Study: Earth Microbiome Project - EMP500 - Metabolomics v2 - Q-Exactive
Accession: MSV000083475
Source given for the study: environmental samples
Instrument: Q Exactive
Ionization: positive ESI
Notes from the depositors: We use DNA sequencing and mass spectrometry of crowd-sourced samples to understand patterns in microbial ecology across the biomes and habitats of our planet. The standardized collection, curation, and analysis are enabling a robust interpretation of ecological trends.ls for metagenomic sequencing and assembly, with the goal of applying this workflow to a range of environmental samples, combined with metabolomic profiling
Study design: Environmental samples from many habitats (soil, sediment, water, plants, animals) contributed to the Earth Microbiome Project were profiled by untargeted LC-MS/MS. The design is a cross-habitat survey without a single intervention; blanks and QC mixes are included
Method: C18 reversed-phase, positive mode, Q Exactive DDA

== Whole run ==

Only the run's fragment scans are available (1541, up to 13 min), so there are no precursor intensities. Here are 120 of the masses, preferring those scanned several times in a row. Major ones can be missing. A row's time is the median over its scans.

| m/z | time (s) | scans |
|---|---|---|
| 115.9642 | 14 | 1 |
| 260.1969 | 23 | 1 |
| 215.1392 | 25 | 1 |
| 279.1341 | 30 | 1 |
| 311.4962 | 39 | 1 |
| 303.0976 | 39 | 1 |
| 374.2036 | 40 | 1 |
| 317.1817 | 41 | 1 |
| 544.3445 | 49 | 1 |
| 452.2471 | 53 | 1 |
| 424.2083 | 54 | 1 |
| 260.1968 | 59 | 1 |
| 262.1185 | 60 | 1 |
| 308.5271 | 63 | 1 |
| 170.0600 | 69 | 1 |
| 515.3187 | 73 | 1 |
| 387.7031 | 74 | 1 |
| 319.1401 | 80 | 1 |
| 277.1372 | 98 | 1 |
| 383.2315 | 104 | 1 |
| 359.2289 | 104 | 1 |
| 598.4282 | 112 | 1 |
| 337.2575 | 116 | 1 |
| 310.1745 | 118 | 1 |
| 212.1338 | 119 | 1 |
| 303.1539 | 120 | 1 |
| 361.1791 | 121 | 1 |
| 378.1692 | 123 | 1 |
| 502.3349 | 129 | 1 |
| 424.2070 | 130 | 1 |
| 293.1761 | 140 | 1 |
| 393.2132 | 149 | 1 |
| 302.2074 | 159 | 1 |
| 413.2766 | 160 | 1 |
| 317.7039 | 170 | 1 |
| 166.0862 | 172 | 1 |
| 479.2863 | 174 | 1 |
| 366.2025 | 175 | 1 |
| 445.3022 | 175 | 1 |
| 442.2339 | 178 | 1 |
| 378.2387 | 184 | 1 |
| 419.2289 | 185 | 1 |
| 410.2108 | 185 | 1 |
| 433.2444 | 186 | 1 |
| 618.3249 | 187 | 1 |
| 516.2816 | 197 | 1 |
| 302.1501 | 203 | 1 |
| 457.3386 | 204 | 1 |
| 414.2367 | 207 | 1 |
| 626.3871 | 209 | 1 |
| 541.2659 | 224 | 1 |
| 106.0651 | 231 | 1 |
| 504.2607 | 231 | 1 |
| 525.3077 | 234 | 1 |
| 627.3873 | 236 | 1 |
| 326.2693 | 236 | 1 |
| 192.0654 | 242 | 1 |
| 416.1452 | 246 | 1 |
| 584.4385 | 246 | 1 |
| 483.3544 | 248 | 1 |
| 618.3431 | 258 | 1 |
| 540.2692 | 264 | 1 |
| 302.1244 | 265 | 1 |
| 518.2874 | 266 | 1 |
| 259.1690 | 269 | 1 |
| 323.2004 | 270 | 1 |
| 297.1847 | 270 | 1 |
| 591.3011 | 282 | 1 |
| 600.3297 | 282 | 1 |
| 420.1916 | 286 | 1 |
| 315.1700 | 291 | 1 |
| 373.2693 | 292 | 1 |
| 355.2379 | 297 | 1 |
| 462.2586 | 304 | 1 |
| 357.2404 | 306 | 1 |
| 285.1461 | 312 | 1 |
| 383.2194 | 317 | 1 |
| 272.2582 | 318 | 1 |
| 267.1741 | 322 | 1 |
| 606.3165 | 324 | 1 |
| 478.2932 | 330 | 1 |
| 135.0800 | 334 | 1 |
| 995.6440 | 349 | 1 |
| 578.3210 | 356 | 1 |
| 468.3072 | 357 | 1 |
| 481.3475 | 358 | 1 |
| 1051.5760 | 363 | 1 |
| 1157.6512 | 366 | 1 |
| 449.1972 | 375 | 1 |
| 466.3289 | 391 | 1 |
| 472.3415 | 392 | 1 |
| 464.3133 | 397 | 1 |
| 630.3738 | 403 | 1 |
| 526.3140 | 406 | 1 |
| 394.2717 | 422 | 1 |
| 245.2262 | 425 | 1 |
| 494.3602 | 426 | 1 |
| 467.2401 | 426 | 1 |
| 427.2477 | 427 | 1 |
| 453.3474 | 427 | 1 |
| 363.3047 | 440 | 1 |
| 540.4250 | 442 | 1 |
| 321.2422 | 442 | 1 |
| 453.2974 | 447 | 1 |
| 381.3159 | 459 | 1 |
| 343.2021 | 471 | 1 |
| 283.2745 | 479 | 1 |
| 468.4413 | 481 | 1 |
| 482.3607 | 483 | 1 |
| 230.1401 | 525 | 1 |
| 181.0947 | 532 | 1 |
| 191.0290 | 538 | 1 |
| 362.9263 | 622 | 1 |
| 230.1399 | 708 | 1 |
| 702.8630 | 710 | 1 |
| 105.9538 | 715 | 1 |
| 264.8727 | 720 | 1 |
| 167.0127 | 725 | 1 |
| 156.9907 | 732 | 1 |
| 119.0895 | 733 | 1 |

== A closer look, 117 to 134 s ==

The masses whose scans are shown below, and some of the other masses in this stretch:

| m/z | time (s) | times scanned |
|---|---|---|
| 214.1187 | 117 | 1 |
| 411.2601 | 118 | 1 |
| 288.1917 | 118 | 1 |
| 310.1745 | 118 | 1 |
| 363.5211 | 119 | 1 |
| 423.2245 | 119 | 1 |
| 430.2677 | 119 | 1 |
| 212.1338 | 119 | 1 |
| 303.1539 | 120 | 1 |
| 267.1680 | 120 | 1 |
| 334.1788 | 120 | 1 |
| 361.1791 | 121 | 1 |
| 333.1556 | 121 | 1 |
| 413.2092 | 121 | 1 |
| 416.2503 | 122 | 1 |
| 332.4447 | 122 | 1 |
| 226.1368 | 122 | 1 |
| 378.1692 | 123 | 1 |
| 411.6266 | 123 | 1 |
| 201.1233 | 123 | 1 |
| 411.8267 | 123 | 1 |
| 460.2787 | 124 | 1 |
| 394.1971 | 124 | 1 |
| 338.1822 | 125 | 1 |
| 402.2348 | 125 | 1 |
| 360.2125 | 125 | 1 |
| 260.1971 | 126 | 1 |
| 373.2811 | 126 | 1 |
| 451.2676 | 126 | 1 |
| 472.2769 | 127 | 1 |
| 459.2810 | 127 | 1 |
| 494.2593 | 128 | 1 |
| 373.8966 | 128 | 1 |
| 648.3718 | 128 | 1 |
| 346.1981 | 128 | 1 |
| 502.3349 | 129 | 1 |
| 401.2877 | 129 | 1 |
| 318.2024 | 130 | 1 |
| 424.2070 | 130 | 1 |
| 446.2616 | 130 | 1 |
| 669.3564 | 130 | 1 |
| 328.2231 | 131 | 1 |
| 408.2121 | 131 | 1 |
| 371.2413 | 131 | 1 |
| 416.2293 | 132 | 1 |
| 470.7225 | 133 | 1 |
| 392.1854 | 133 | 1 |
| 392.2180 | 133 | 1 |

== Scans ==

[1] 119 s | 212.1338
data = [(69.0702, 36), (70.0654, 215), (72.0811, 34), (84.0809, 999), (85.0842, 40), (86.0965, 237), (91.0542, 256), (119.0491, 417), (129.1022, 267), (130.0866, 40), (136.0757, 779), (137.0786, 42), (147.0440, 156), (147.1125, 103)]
Unknown.

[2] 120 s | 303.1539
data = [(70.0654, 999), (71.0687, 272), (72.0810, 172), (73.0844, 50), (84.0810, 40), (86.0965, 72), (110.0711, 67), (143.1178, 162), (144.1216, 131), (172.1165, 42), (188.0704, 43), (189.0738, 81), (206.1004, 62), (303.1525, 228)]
By mass alone: 143.1178 C7H15N2O+, 110.0711 C5H8N3+, 86.0965 C5H12N+, 72.0810 C4H10N+, 70.0654 C4H8N+. Often a marker: 70.0654 (proline immonium); isomers are possible.

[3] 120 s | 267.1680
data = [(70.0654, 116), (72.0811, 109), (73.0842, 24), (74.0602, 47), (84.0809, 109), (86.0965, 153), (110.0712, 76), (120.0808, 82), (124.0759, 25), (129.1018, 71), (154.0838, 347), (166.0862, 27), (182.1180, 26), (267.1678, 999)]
Ion C12H24N2NaO3+, likely [M+Na]+ of C12H24N2O3; structure open. (p = 0.95).
Chance of each structure for C12H24N2O3 [M+Na]+:
Isoleucylisoleucine, CCC(C)C(N)C(=O)NC(C(=O)O)C(C)CC, p=6%
H-Ile-Leu-OH, CCC(C)C(N)C(=O)NC(CC(C)C)C(=O)O, p=4%
Leucylleucine, CC(C)CC(N)C(=O)NC(CC(C)C)C(=O)O, p=4%
none of these, p=86%
Annotated peaks:
70.0654: C4H8N+
72.0811: C4H10N+
74.0602: C3H8NO+
84.0809: C5H10N+
86.0965: C5H12N+
120.0808: C8H10N+
124.0759: C7H10NO+
129.1018: C6H13N2O+
154.0838: C6H13NNaO2+
166.0862: C9H12NO2+
182.1180: C10H16NO2+
267.1678: precursor

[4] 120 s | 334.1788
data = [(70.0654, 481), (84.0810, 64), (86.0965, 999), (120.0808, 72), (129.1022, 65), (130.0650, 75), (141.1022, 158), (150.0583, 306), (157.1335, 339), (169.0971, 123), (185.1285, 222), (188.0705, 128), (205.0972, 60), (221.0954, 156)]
Ion C14H28N3O4S+, likely [M+H]+ of C14H27N3O4S; structure open. (p = 0.97).
Annotated peaks:
70.0654: C4H8N+
84.0810: C5H10N+
86.0965: C5H12N+
120.0808: C8H10N+
129.1022: C6H13N2O+
130.0650: C9H8N+
141.1022: C7H13N2O+
150.0583: C5H12NO2S+
157.1335: C8H17N2O+
169.0971: C8H13N2O2+
185.1285: C9H17N2O2+
205.0972: C11H13N2O2+
221.0954: C8H17N2O3S+

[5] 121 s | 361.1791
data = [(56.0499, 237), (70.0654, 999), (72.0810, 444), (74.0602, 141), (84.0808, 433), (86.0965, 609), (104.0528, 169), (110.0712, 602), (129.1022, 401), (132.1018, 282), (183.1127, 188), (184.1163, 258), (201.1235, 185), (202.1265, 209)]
By mass alone: 132.1018 C6H14NO2+, 129.1022 C6H13N2O+, 110.0712 C5H8N3+, 86.0965 C5H12N+, 84.0808 C5H10N+, 74.0602 C3H8NO+, 72.0810 C4H10N+, 70.0654 C4H8N+, 56.0499 C3H6N+. Often a marker: 110.0712 (histidine immonium), 86.0965 (leucine or isoleucine immonium), 84.0808 (lysine or pipecolate immonium); isomers are possible.

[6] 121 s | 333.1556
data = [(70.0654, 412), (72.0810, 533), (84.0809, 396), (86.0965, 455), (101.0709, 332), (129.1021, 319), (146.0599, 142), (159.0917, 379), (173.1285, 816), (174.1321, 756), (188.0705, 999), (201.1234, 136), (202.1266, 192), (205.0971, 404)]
Ion C16H21N4O4+, likely [M+H]+ of C16H20N4O4; structure open. (p = 0.94).
Chance of each structure for C16H20N4O4 [M+H]+:
Glutaminyl-tryptophan, NC(=O)CCC(N)C(=O)NC(Cc1c[nH]c2ccccc12)C(=O)O, p=17%
CC(NC(=O)CN)C(=O)NC(Cc1c[nH]c2ccccc12)C(=O)O, p=13%
CC(N)C(=O)NCC(=O)NC(Cc1c[nH]c2ccccc12)C(=O)O, p=5%
none of these, p=65%
Annotated peaks:
70.0654: C4H8N+
72.0810: C4H10N+
84.0809: C5H10N+
86.0965: C5H12N+
101.0709: C4H9N2O+
129.1021: C6H13N2O+
146.0599: C9H8NO+
159.0917: C10H11N2+
173.1285: C8H17N2O2+
188.0705: C11H10NO2+
201.1234: C9H17N2O3+
205.0971: C11H13N2O2+

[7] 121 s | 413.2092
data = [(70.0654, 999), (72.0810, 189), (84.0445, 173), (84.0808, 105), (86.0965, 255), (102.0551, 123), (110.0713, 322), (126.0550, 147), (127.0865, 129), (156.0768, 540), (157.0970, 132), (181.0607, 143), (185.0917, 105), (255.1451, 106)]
By mass alone: 157.0970 C7H13N2O2+, 156.0768 C6H10N3O2+, 127.0865 C6H11N2O+, 126.0550 C6H8NO2+, 110.0713 C5H8N3+, 102.0551 C4H8NO2+, 86.0965 C5H12N+, 84.0808 C5H10N+, 84.0445 C4H6NO+, 72.0810 C4H10N+, 70.0654 C4H8N+. Often a marker: 110.0713 (histidine immonium), 86.0965 (leucine or isoleucine immonium), 84.0445 (glutamate or glutamine fragment); isomers are possible.

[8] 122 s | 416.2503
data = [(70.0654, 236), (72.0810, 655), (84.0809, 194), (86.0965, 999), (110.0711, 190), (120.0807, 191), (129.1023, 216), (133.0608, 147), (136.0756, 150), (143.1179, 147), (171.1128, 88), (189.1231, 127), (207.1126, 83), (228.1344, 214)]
Best ion formula, uncertain: C18H34N5O6+. (p = 0.74).
Annotated peaks:
70.0654: C4H8N+
72.0810: C4H10N+
84.0809: C5H10N+
86.0965: C5H12N+
110.0711: C5H8N3+
120.0807: C8H10N+
129.1023: C6H13N2O+
133.0608: C4H9N2O3+
136.0756: C8H10NO+
143.1179: C7H15N2O+
171.1128: C8H15N2O2+
189.1231: C8H17N2O3+
207.1126: C11H15N2O2+
228.1344: C10H18N3O3+

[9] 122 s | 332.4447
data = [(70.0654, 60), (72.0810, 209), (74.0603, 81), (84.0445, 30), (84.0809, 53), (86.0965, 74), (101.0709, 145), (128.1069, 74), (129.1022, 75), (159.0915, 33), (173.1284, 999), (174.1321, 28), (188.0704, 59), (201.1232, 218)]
By mass alone: 129.1022 C6H13N2O+, 128.1069 C7H14NO+, 101.0709 C4H9N2O+, 86.0965 C5H12N+, 84.0809 C5H10N+, 74.0603 C3H8NO+, 72.0810 C4H10N+, 70.0654 C4H8N+.

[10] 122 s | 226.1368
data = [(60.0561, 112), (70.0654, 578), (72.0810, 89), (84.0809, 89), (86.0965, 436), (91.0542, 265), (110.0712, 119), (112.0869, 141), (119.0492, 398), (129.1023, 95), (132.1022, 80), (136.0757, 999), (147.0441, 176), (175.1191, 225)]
By mass alone: 112.0869 C5H10N3+, 110.0712 C5H8N3+, 91.0542 C7H7+, 86.0965 C5H12N+, 84.0809 C5H10N+, 72.0810 C4H10N+, 70.0654 C4H8N+. Often a marker: 91.0542 (benzyl or tropylium), 86.0965 (leucine or isoleucine immonium), 70.0654 (proline immonium); isomers are possible.

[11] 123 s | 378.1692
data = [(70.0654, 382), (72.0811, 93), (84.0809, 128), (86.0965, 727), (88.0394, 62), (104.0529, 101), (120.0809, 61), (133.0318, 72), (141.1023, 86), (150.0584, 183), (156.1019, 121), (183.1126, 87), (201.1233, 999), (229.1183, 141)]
Ion C15H28N3O6S+, likely [M+H]+ of C15H27N3O6S; structure open. (p = 0.98).
Chance of each structure for C15H27N3O6S [M+H]+:
Ile-Asp-Met, CCC(C)C(N)C(=O)NC(CC(=O)O)C(=O)NC(CCSC)C(=O)O, p=7%
Leu-Asp-Met, CSCCC(NC(=O)C(CC(=O)O)NC(=O)C(N)CC(C)C)C(=O)O, p=4%
none of these, p=89%
Annotated peaks:
70.0654: C4H8N+
72.0811: C4H10N+
84.0809: C5H10N+
86.0965: C5H12N+
88.0394: C3H6NO2+
104.0529: C4H10NS+
120.0809: C8H10N+
133.0318: C5H9O2S+
141.1023: C7H13N2O+
150.0584: C5H12NO2S+
156.1019: C8H14NO2+
183.1126: C9H15N2O2+
201.1233: C9H17N2O3+
229.1183: C10H17N2O4+

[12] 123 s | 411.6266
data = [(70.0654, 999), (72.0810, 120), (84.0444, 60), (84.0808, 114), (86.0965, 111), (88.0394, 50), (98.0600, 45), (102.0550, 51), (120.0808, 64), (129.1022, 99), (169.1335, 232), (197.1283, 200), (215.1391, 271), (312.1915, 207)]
By mass alone: 169.1335 C9H17N2O+, 129.1022 C6H13N2O+, 120.0808 C8H10N+, 102.0550 C4H8NO2+, 86.0965 C5H12N+, 84.0808 C5H10N+, 84.0444 C4H6NO+, 72.0810 C4H10N+, 70.0654 C4H8N+. Often a marker: 70.0654 (proline immonium); isomers are possible.

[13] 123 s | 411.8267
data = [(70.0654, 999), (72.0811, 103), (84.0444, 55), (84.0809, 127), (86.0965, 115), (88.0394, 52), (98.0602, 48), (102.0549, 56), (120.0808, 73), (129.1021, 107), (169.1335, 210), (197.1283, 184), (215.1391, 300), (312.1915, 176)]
By mass alone: 169.1335 C9H17N2O+, 129.1021 C6H13N2O+, 120.0808 C8H10N+, 102.0549 C4H8NO2+, 88.0394 C3H6NO2+, 86.0965 C5H12N+, 84.0809 C5H10N+, 84.0444 C4H6NO+, 72.0811 C4H10N+, 70.0654 C4H8N+. Often a marker: 70.0654 (proline immonium); isomers are possible.

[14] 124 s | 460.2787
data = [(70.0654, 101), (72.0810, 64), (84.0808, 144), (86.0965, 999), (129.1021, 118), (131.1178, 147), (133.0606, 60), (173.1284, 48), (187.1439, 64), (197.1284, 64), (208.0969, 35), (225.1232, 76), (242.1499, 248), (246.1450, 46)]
The ion is C20H38N5O7+. (p = 0.99).
Annotated peaks:
70.0654: C4H8N+
72.0810: C4H10N+
84.0808: C5H10N+
86.0965: C5H12N+
129.1021: C6H13N2O+
131.1178: C6H15N2O+
133.0606: C4H9N2O3+
173.1284: C8H17N2O2+
187.1439: C9H19N2O2+
197.1284: C10H17N2O2+
225.1232: C11H17N2O3+
242.1499: C11H20N3O3+
246.1450: C10H20N3O4+

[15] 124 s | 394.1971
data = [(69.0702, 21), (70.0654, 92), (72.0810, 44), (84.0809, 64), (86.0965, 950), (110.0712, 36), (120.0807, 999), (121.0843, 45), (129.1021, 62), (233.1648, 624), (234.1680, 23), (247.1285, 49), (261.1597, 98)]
Tentatively Ile-Phe-Asp, CCC(C)C(N)C(=O)NC(Cc1ccccc1)C(=O)NC(CC(=O)O)C(=O)O or a related isomer (C19H27N3O6, [M+H]+). (p = 0.51). Likely class: Carboxylic acids and derivatives.
Annotated peaks:
70.0654: C4H8N+
72.0810: C4H10N+
84.0809: C5H10N+
86.0965: C5H12N+
120.0807: C8H10N+
129.1021: C6H13N2O+
233.1648: C14H21N2O+
247.1285: C10H19N2O5+
261.1597: C15H21N2O2+

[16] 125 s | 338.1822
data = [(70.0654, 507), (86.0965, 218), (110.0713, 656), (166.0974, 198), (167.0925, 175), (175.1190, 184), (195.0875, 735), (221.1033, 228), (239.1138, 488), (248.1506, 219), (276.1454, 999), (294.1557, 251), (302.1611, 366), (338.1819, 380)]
The ion is C15H24N5O4+. (p = 0.99).
Annotated peaks:
70.0654: C4H8N+
86.0965: C5H12N+
110.0713: C5H8N3+
166.0974: C8H12N3O+
167.0925: C7H11N4O+
175.1190: C6H15N4O2+
195.0875: C8H11N4O2+
221.1033: C10H13N4O2+
239.1138: C10H15N4O3+
248.1506: C12H18N5O+
276.1454: C13H18N5O2+
294.1557: C13H20N5O3+
302.1611: C15H20N5O2+
338.1819: precursor

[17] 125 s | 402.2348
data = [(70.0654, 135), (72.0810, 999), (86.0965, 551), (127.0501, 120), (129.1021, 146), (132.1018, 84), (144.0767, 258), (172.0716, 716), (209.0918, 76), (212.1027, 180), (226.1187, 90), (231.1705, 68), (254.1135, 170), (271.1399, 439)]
Ion C17H32N5O6+, likely [M+H]+ of C17H31N5O6; structure open. (p = 0.93).
Chance of each structure for C17H31N5O6 [M+H]+:
CC(C)CC(NC(=O)C(NC(=O)C(CC(N)=O)NC(=O)CN)C(C)C)C(=O)O (in silico), p=9%
CCC(C)C(NC(=O)C(NC(=O)C(CC(N)=O)NC(=O)CN)C(C)C)C(=O)O (in silico), p=3%
none of these, p=88%
Annotated peaks:
70.0654: C4H8N+
72.0810: C4H10N+
86.0965: C5H12N+
127.0501: C5H7N2O2+
129.1021: C6H13N2O+
132.1018: C6H14NO2+
144.0767: C5H10N3O2+
172.0716: C6H10N3O3+
209.0918: C10H13N2O3+
212.1027: C9H14N3O3+
226.1187: C10H16N3O3+
231.1705: C11H23N2O3+
254.1135: C11H16N3O4+
271.1399: C11H19N4O4+

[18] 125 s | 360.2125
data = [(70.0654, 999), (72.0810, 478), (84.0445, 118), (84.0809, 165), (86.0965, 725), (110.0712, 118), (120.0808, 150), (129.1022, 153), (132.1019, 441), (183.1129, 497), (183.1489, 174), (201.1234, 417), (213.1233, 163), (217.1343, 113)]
Tentatively Glu-Val-Ile, CCC(C)C(NC(=O)C(NC(=O)C(N)CCC(=O)O)C(C)C)C(=O)O or a related isomer (C16H29N3O6, [M+H]+). (p = 0.52).
Chance of each structure for C16H29N3O6 [M+H]+:
Glu-Val-Ile, CCC(C)C(NC(=O)C(NC(=O)C(N)CCC(=O)O)C(C)C)C(=O)O, p=25%
Glu-Val-Leu, CC(C)CC(NC(=O)C(NC(=O)C(N)CCC(=O)O)C(C)C)C(=O)O, p=13%
none of these, p=62%
Annotated peaks:
70.0654: C4H8N+
72.0810: C4H10N+
84.0445: C4H6NO+
84.0809: C5H10N+
86.0965: C5H12N+
110.0712: C5H8N3+
120.0808: C8H10N+
129.1022: C6H13N2O+
132.1019: C6H14NO2+
183.1129: C9H15N2O2+
183.1489: C10H19N2O+
201.1234: C9H17N2O3+
213.1233: C10H17N2O3+
217.1343: C13H17N2O+

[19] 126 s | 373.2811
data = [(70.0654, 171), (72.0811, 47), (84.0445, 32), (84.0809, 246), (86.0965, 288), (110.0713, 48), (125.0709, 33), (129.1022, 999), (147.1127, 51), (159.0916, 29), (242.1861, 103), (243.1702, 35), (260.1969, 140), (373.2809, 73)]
Tentatively Lys-Ile-Leu, CCC(C)C(NC(=O)C(N)CCCCN)C(=O)NC(CC(C)C)C(=O)O or a related isomer (C18H36N4O4, [M+H]+). (p = 0.52). Likely class: Polypeptides.
Annotated peaks:
70.0654: C4H8N+
72.0811: C4H10N+
84.0809: C5H10N+
86.0965: C5H12N+
110.0713: C5H8N3+
129.1022: C6H13N2O+
147.1127: C6H15N2O2+
242.1861: C12H24N3O2+
260.1969: C12H26N3O3+
373.2809: precursor

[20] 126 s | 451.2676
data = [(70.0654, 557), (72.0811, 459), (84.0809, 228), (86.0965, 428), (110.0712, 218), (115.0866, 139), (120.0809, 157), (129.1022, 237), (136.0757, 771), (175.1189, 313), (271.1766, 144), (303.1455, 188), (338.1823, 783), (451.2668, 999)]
Tentatively tyrosylisoleucylarginine, CCC(C)C(NC(=O)C(N)Cc1ccc(O)cc1)C(=O)NC(CCCN=C(N)N)C(=O)O or a related isomer (C21H34N6O5, [M+H]+). (p = 0.52). Likely class: Polypeptides.
Annotated peaks:
70.0654: C4H8N+
72.0811: C4H10N+
84.0809: C5H10N+
86.0965: C5H12N+
110.0712: C5H8N3+
115.0866: C5H11N2O+
120.0809: C8H10N+
129.1022: C6H13N2O+
136.0757: C8H10NO+
175.1189: C6H15N4O2+
271.1766: C12H23N4O3+
303.1455: C15H19N4O3+
338.1823: C15H24N5O4+
451.2668: precursor

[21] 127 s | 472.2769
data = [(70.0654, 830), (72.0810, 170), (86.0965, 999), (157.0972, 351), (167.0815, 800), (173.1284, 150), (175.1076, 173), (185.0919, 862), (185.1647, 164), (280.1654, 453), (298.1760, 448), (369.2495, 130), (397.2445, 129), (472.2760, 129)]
Ion C21H38N5O7+, likely [M+H]+ of C21H37N5O7; structure open. (p = 0.98). Likely class: Polypeptides.
Chance of each structure for C21H37N5O7 [M+H]+:
CCC(C)C(NC(=O)C(CO)NC(=O)C1CCCN1)C(=O)NC(C(=O)NCC(=O)O)C(C)C (in silico), p=10%
CC(C)CC(NC(=O)C(CO)NC(=O)C1CCCN1)C(=O)NC(C(=O)NCC(=O)O)C(C)C (in silico), p=3%
none of these, p=87%
Annotated peaks:
70.0654: C4H8N+
72.0810: C4H10N+
86.0965: C5H12N+
157.0972: C7H13N2O2+
167.0815: C8H11N2O2+
173.1284: C8H17N2O2+
175.1076: C7H15N2O3+
185.0919: C8H13N2O3+
185.1647: C10H21N2O+
280.1654: C14H22N3O3+
298.1760: C14H24N3O4+
369.2495: C18H33N4O4+
397.2445: C19H33N4O5+
472.2760: precursor

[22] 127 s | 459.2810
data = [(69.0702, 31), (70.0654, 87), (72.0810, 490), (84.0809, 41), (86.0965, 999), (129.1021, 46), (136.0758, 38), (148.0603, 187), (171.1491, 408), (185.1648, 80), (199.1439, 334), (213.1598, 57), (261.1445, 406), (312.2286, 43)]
Ion C21H39N4O7+, likely [M+H]+ of C21H38N4O7; structure open. (p = 0.99).
Chance of each structure for C21H38N4O7 [M+H]+:
CCC(C)C(NC(=O)C(NC(=O)C(N)C(C)C)C(C)C)C(=O)NC(CCC(=O)O)C(=O)O, p=14%
CC(C)CC(NC(=O)C(NC(=O)C(N)C(C)C)C(C)C)C(=O)NC(CCC(=O)O)C(=O)O (in silico), p=4%
none of these, p=82%
Annotated peaks:
70.0654: C4H8N+
72.0810: C4H10N+
84.0809: C5H10N+
86.0965: C5H12N+
129.1021: C6H13N2O+
148.0603: C5H10NO4+
171.1491: C9H19N2O+
185.1648: C10H21N2O+
199.1439: C10H19N2O2+
213.1598: C11H21N2O2+
261.1445: C11H21N2O5+
312.2286: C16H30N3O3+

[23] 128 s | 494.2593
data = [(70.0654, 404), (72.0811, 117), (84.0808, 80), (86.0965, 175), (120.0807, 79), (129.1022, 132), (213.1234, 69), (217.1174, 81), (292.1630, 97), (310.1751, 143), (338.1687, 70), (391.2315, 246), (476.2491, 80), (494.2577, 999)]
Elutes with scan 21, and the two masses fit one molecule, C21H37N5O7, as [M+H]+ there and [M+Na]+ here. That would make the ion C21H37N5NaO7+.
Annotated peaks:
70.0654: C4H8N+
72.0811: C4H10N+
84.0808: C5H10N+
86.0965: C5H12N+
120.0807: C8H10N+
129.1022: C6H13N2O+
213.1234: C10H17N2O3+
217.1174: C9H17N2O4+
292.1630: C13H23N3NaO3+
338.1687: C14H25N3NaO5+
391.2315: C18H32N4NaO4+
476.2491: C21H35N5NaO6+
494.2577: precursor

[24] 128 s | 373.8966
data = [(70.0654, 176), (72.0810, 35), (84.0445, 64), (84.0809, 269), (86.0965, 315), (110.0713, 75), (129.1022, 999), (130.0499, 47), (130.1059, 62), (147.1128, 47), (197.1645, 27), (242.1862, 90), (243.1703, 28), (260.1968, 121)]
By mass alone: 129.1022 C6H13N2O+, 110.0713 C5H8N3+, 86.0965 C5H12N+, 84.0809 C5H10N+, 84.0445 C4H6NO+, 70.0654 C4H8N+. Often a marker: 86.0965 (leucine or isoleucine immonium), 84.0809 (lysine or pipecolate immonium), 70.0654 (proline immonium); isomers are possible.

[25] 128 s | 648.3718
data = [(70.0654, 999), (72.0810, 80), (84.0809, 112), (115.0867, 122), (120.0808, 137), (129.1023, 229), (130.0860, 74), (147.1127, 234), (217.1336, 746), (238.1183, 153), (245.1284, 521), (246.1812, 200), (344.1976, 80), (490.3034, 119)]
Ion C31H50N7O8+, likely [M+H]+ of C31H49N7O8; structure open. (p = 0.99).
Annotated peaks:
70.0654: C4H8N+
72.0810: C4H10N+
84.0809: C5H10N+
115.0867: C5H11N2O+
120.0808: C8H10N+
129.1023: C6H13N2O+
130.0860: C6H12NO2+
147.1127: C6H15N2O2+
217.1336: C13H17N2O+
238.1183: C11H16N3O3+
245.1284: C14H17N2O2+
246.1812: C11H24N3O3+
344.1976: C19H26N3O3+

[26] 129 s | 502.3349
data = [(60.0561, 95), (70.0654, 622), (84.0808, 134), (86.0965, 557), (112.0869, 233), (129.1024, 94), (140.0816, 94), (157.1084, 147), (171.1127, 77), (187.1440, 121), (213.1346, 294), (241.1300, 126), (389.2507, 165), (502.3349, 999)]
Best ion formula, uncertain: C22H44N7O6+. (p = 0.55).
Annotated peaks:
70.0654: C4H8N+
84.0808: C5H10N+
86.0965: C5H12N+
112.0869: C5H10N3+
129.1024: C6H13N2O+
140.0816: C6H10N3O+
157.1084: C6H13N4O+
171.1127: C8H15N2O2+
187.1440: C9H19N2O2+
213.1346: C9H17N4O2+
241.1300: C10H17N4O3+
389.2507: C16H33N6O5+
502.3349: precursor

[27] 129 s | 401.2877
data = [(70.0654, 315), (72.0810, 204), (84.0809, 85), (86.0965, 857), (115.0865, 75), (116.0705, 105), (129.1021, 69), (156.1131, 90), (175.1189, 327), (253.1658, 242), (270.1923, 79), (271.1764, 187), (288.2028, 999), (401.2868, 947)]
Tentatively Ile-Arg-Leu, CCC(C)C(N)C(=O)NC(CCCN=C(N)N)C(=O)NC(CC(C)C)C(=O)O or a related isomer (C18H36N6O4, [M+H]+). (p = 0.52).
Annotated peaks:
70.0654: C4H8N+
72.0810: C4H10N+
84.0809: C5H10N+
86.0965: C5H12N+
115.0865: C5H11N2O+
116.0705: C5H10NO2+
129.1021: C6H13N2O+
156.1131: C7H14N3O+
175.1189: C6H15N4O2+
253.1658: C12H21N4O2+
270.1923: C12H24N5O2+
271.1764: C12H23N4O3+
288.2028: C12H26N5O3+
401.2868: precursor

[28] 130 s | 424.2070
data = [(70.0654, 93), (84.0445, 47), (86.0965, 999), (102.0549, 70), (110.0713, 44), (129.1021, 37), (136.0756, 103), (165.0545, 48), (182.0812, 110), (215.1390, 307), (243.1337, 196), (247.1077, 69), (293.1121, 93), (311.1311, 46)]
Tentatively Glu-Leu-Tyr, CC(C)CC(NC(=O)C(N)CCC(=O)O)C(=O)NC(Cc1ccc(O)cc1)C(=O)O or a related isomer (C20H29N3O7, [M+H]+). (p = 0.52). Likely class: Polypeptides.
Chance of each structure for C20H29N3O7 [M+H]+:
Glu-Leu-Tyr, CC(C)CC(NC(=O)C(N)CCC(=O)O)C(=O)NC(Cc1ccc(O)cc1)C(=O)O, p=7%
Leu-Glu-Tyr, CC(C)CC(N)C(=O)NC(CCC(=O)O)C(=O)NC(Cc1ccc(O)cc1)C(=O)O, p=5%
Glu-Ile-Tyr, CCC(C)C(NC(=O)C(N)CCC(=O)O)C(=O)NC(Cc1ccc(O)cc1)C(=O)O, p=4%
Ile-Glu-Tyr, CCC(C)C(N)C(=O)NC(CCC(=O)O)C(=O)NC(Cc1ccc(O)cc1)C(=O)O, p=3%
none of these, p=81%
Annotated peaks:
70.0654: C4H8N+
84.0445: C4H6NO+
86.0965: C5H12N+
102.0549: C4H8NO2+
110.0713: C5H8N3+
136.0756: C8H10NO+
165.0545: C9H9O3+
182.0812: C9H12NO3+
215.1390: C10H19N2O3+
243.1337: C11H19N2O4+
247.1077: C13H15N2O3+
293.1121: C14H17N2O5+

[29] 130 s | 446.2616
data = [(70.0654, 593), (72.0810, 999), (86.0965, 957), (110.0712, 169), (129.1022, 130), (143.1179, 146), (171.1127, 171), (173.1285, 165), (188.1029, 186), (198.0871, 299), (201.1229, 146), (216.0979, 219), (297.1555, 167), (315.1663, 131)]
Best ion formula, uncertain: C19H36N5O7+. A better scan would help confirm this. (p = 0.70).
Annotated peaks:
70.0654: C4H8N+
72.0810: C4H10N+
86.0965: C5H12N+
110.0712: C5H8N3+
129.1022: C6H13N2O+
143.1179: C7H15N2O+
171.1127: C8H15N2O2+
173.1285: C8H17N2O2+
188.1029: C7H14N3O3+
198.0871: C8H12N3O3+
201.1229: C9H17N2O3+
216.0979: C8H14N3O4+
297.1555: C13H21N4O4+
315.1663: C13H23N4O5+

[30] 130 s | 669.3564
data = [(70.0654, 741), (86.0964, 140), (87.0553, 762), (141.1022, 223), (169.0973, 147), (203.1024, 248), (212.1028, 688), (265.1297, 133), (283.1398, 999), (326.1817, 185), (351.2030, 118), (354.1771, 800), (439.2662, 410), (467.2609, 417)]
By mass alone: 169.0973 C8H13N2O2+, 141.1022 C7H13N2O+, 87.0553 C3H7N2O+, 86.0964 C5H12N+, 70.0654 C4H8N+. Often a marker: 70.0654 (proline immonium); isomers are possible.

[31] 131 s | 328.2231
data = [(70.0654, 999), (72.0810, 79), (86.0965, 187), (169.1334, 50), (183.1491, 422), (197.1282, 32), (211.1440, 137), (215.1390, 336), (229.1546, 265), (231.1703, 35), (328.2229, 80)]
Ion C16H30N3O4+, likely [M+H]+ of C16H29N3O4; structure open. (p = 0.98).
Chance of each structure for C16H29N3O4 [M+H]+:
Ile-Pro-Val, CCC(C)C(N)C(=O)N1CCCC1C(=O)NC(C(=O)O)C(C)C, p=28%
Leu-Pro-Val, CC(C)CC(N)C(=O)N1CCCC1C(=O)NC(C(=O)O)C(C)C, p=10%
CCC(C)C(NC(=O)C1CCCN1C(=O)C(N)C(C)C)C(=O)O, p=3%
none of these, p=59%
Annotated peaks:
70.0654: C4H8N+
72.0810: C4H10N+
86.0965: C5H12N+
169.1334: C9H17N2O+
183.1491: C10H19N2O+
211.1440: C11H19N2O2+
215.1390: C10H19N2O3+
229.1546: C11H21N2O3+
328.2229: precursor

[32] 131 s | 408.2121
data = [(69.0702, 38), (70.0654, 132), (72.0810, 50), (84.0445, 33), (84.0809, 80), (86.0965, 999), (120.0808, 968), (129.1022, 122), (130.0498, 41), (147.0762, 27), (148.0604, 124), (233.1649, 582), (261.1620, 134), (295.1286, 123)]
Ion C20H30N3O6+, likely [M+H]+ of C20H29N3O6; structure open. (p = 0.99). Likely class: Polypeptides.
Chance of each structure for C20H29N3O6 [M+H]+:
Leu-Phe-Glu, CC(C)CC(N)C(=O)NC(Cc1ccccc1)C(=O)NC(CCC(=O)O)C(=O)O, p=28%
Ile-Phe-Glu, CCC(C)C(N)C(=O)NC(Cc1ccccc1)C(=O)NC(CCC(=O)O)C(=O)O, p=17%
none of these, p=55%
Annotated peaks:
70.0654: C4H8N+
72.0810: C4H10N+
84.0809: C5H10N+
86.0965: C5H12N+
120.0808: C8H10N+
129.1022: C6H13N2O+
130.0498: C5H8NO3+
148.0604: C5H10NO4+
233.1649: C14H21N2O+
295.1286: C14H19N2O5+

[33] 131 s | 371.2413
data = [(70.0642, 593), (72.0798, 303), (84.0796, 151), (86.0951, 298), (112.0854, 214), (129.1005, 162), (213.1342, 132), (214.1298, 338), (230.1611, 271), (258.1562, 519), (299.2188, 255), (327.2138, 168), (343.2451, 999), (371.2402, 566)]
Unassigned.

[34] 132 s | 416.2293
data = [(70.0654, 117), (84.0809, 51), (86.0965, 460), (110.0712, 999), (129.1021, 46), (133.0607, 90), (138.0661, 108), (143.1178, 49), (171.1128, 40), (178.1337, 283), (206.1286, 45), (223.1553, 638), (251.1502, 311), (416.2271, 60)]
Tentatively CC(C)CC(NC(=O)C(N)Cc1cnc[nH]1)C(=O)NC(Cc1ccccc1)C(=O)O or a related isomer (C21H29N5O4, [M+H]+). (p = 0.52).
Chance of each structure for C21H29N5O4 [M+H]+:
CC(C)CC(NC(=O)C(N)Cc1cnc[nH]1)C(=O)NC(Cc1ccccc1)C(=O)O, p=13%
CC(C)CC(N)C(=O)NC(Cc1cnc[nH]1)C(=O)NC(Cc1ccccc1)C(=O)O, p=9%
CCC(C)C(NC(=O)C(N)Cc1cnc[nH]1)C(=O)NC(Cc1ccccc1)C(=O)O, p=6%
none of these, p=72%
Annotated peaks:
70.0654: C4H8N+
84.0809: C5H10N+
86.0965: C5H12N+
110.0712: C5H8N3+
129.1021: C6H13N2O+
133.0607: C4H9N2O3+
138.0661: C6H8N3O+
143.1178: C7H15N2O+
171.1128: C8H15N2O2+
178.1337: C10H16N3+
206.1286: C11H16N3O+
223.1553: C11H19N4O+
251.1502: C12H19N4O2+
416.2271: precursor

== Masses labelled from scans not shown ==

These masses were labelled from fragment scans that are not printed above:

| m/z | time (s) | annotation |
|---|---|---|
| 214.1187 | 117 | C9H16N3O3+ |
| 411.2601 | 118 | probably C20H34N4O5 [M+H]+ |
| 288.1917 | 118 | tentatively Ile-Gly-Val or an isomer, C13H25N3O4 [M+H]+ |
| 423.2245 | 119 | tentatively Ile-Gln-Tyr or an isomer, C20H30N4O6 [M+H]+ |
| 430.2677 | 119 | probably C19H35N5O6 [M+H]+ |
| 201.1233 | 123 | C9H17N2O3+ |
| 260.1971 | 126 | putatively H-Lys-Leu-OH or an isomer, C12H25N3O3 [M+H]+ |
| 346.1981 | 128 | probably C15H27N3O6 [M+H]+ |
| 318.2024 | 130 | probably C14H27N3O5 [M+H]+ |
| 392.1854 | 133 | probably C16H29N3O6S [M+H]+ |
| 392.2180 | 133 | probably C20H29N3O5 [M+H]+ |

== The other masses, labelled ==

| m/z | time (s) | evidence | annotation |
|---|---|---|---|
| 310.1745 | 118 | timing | probably [M+Na]+ of the molecule that gives 288.1917 (tentatively Ile-Gly-Val or an isomer) |
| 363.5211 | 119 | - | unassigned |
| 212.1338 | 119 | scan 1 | unassigned |
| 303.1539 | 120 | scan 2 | unassigned |
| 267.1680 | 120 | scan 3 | probably C12H24N2O3 [M+Na]+ |
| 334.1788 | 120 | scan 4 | probably C14H27N3O4S [M+H]+ |
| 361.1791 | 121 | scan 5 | unassigned |
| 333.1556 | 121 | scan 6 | probably C16H20N4O4 [M+H]+ |
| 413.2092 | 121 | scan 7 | unassigned |
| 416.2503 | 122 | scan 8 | tentatively C18H34N5O6+ |
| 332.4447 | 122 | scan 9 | unassigned |
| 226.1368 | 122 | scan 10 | unassigned |
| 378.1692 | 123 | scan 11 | probably C15H27N3O6S [M+H]+ |
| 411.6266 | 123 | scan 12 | unassigned |
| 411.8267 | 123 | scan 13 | unassigned |
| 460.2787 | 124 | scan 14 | C20H38N5O7+ |
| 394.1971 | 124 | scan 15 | tentatively Ile-Phe-Asp or an isomer, C19H27N3O6 [M+H]+ |
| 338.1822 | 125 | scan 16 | C15H24N5O4+ |
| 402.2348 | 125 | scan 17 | probably C17H31N5O6 [M+H]+ |
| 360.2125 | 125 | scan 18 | tentatively Glu-Val-Ile or an isomer, C16H29N3O6 [M+H]+ |
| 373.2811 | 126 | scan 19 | tentatively Lys-Ile-Leu or an isomer, C18H36N4O4 [M+H]+ |
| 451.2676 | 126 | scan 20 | tentatively tyrosylisoleucylarginine or an isomer, C21H34N6O5 [M+H]+ |
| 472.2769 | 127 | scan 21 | probably C21H37N5O7 [M+H]+ |
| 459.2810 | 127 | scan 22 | probably C21H38N4O7 [M+H]+ |
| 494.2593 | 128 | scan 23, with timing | probably [M+Na]+ of the molecule that gives 472.2769 (C21H37N5O7) |
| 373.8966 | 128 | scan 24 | unassigned |
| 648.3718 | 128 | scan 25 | probably C31H49N7O8 [M+H]+ |
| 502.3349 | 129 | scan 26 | tentatively C22H44N7O6+ |
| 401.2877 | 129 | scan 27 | tentatively Ile-Arg-Leu or an isomer, C18H36N6O4 [M+H]+ |
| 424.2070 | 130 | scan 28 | tentatively Glu-Leu-Tyr or an isomer, C20H29N3O7 [M+H]+ |
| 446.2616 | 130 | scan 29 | tentatively C19H36N5O7+ |
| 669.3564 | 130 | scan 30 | unassigned |
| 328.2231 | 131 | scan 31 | probably C16H29N3O4 [M+H]+ |
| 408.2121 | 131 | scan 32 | probably C20H29N3O6 [M+H]+ |
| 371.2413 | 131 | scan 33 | unassigned |
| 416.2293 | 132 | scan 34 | tentatively CC(C)CC(NC(=O)C(N)Cc1cnc[nH]1)C(=O)NC(Cc1ccccc1)C(=O)O or an isomer, C21H29N5O4 [M+H]+ |
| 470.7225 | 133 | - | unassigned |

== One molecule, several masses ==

- At 118 s, 2 masses probably come from one molecule, tentatively Ile-Gly-Val or an isomer (C13H25N3O4): 288.1917 [M+H]+ and 310.1745 [M+Na]+.
- At 127 s, 2 masses probably come from one molecule, C21H37N5O7: 472.2769 [M+H]+ and 494.2593 [M+Na]+.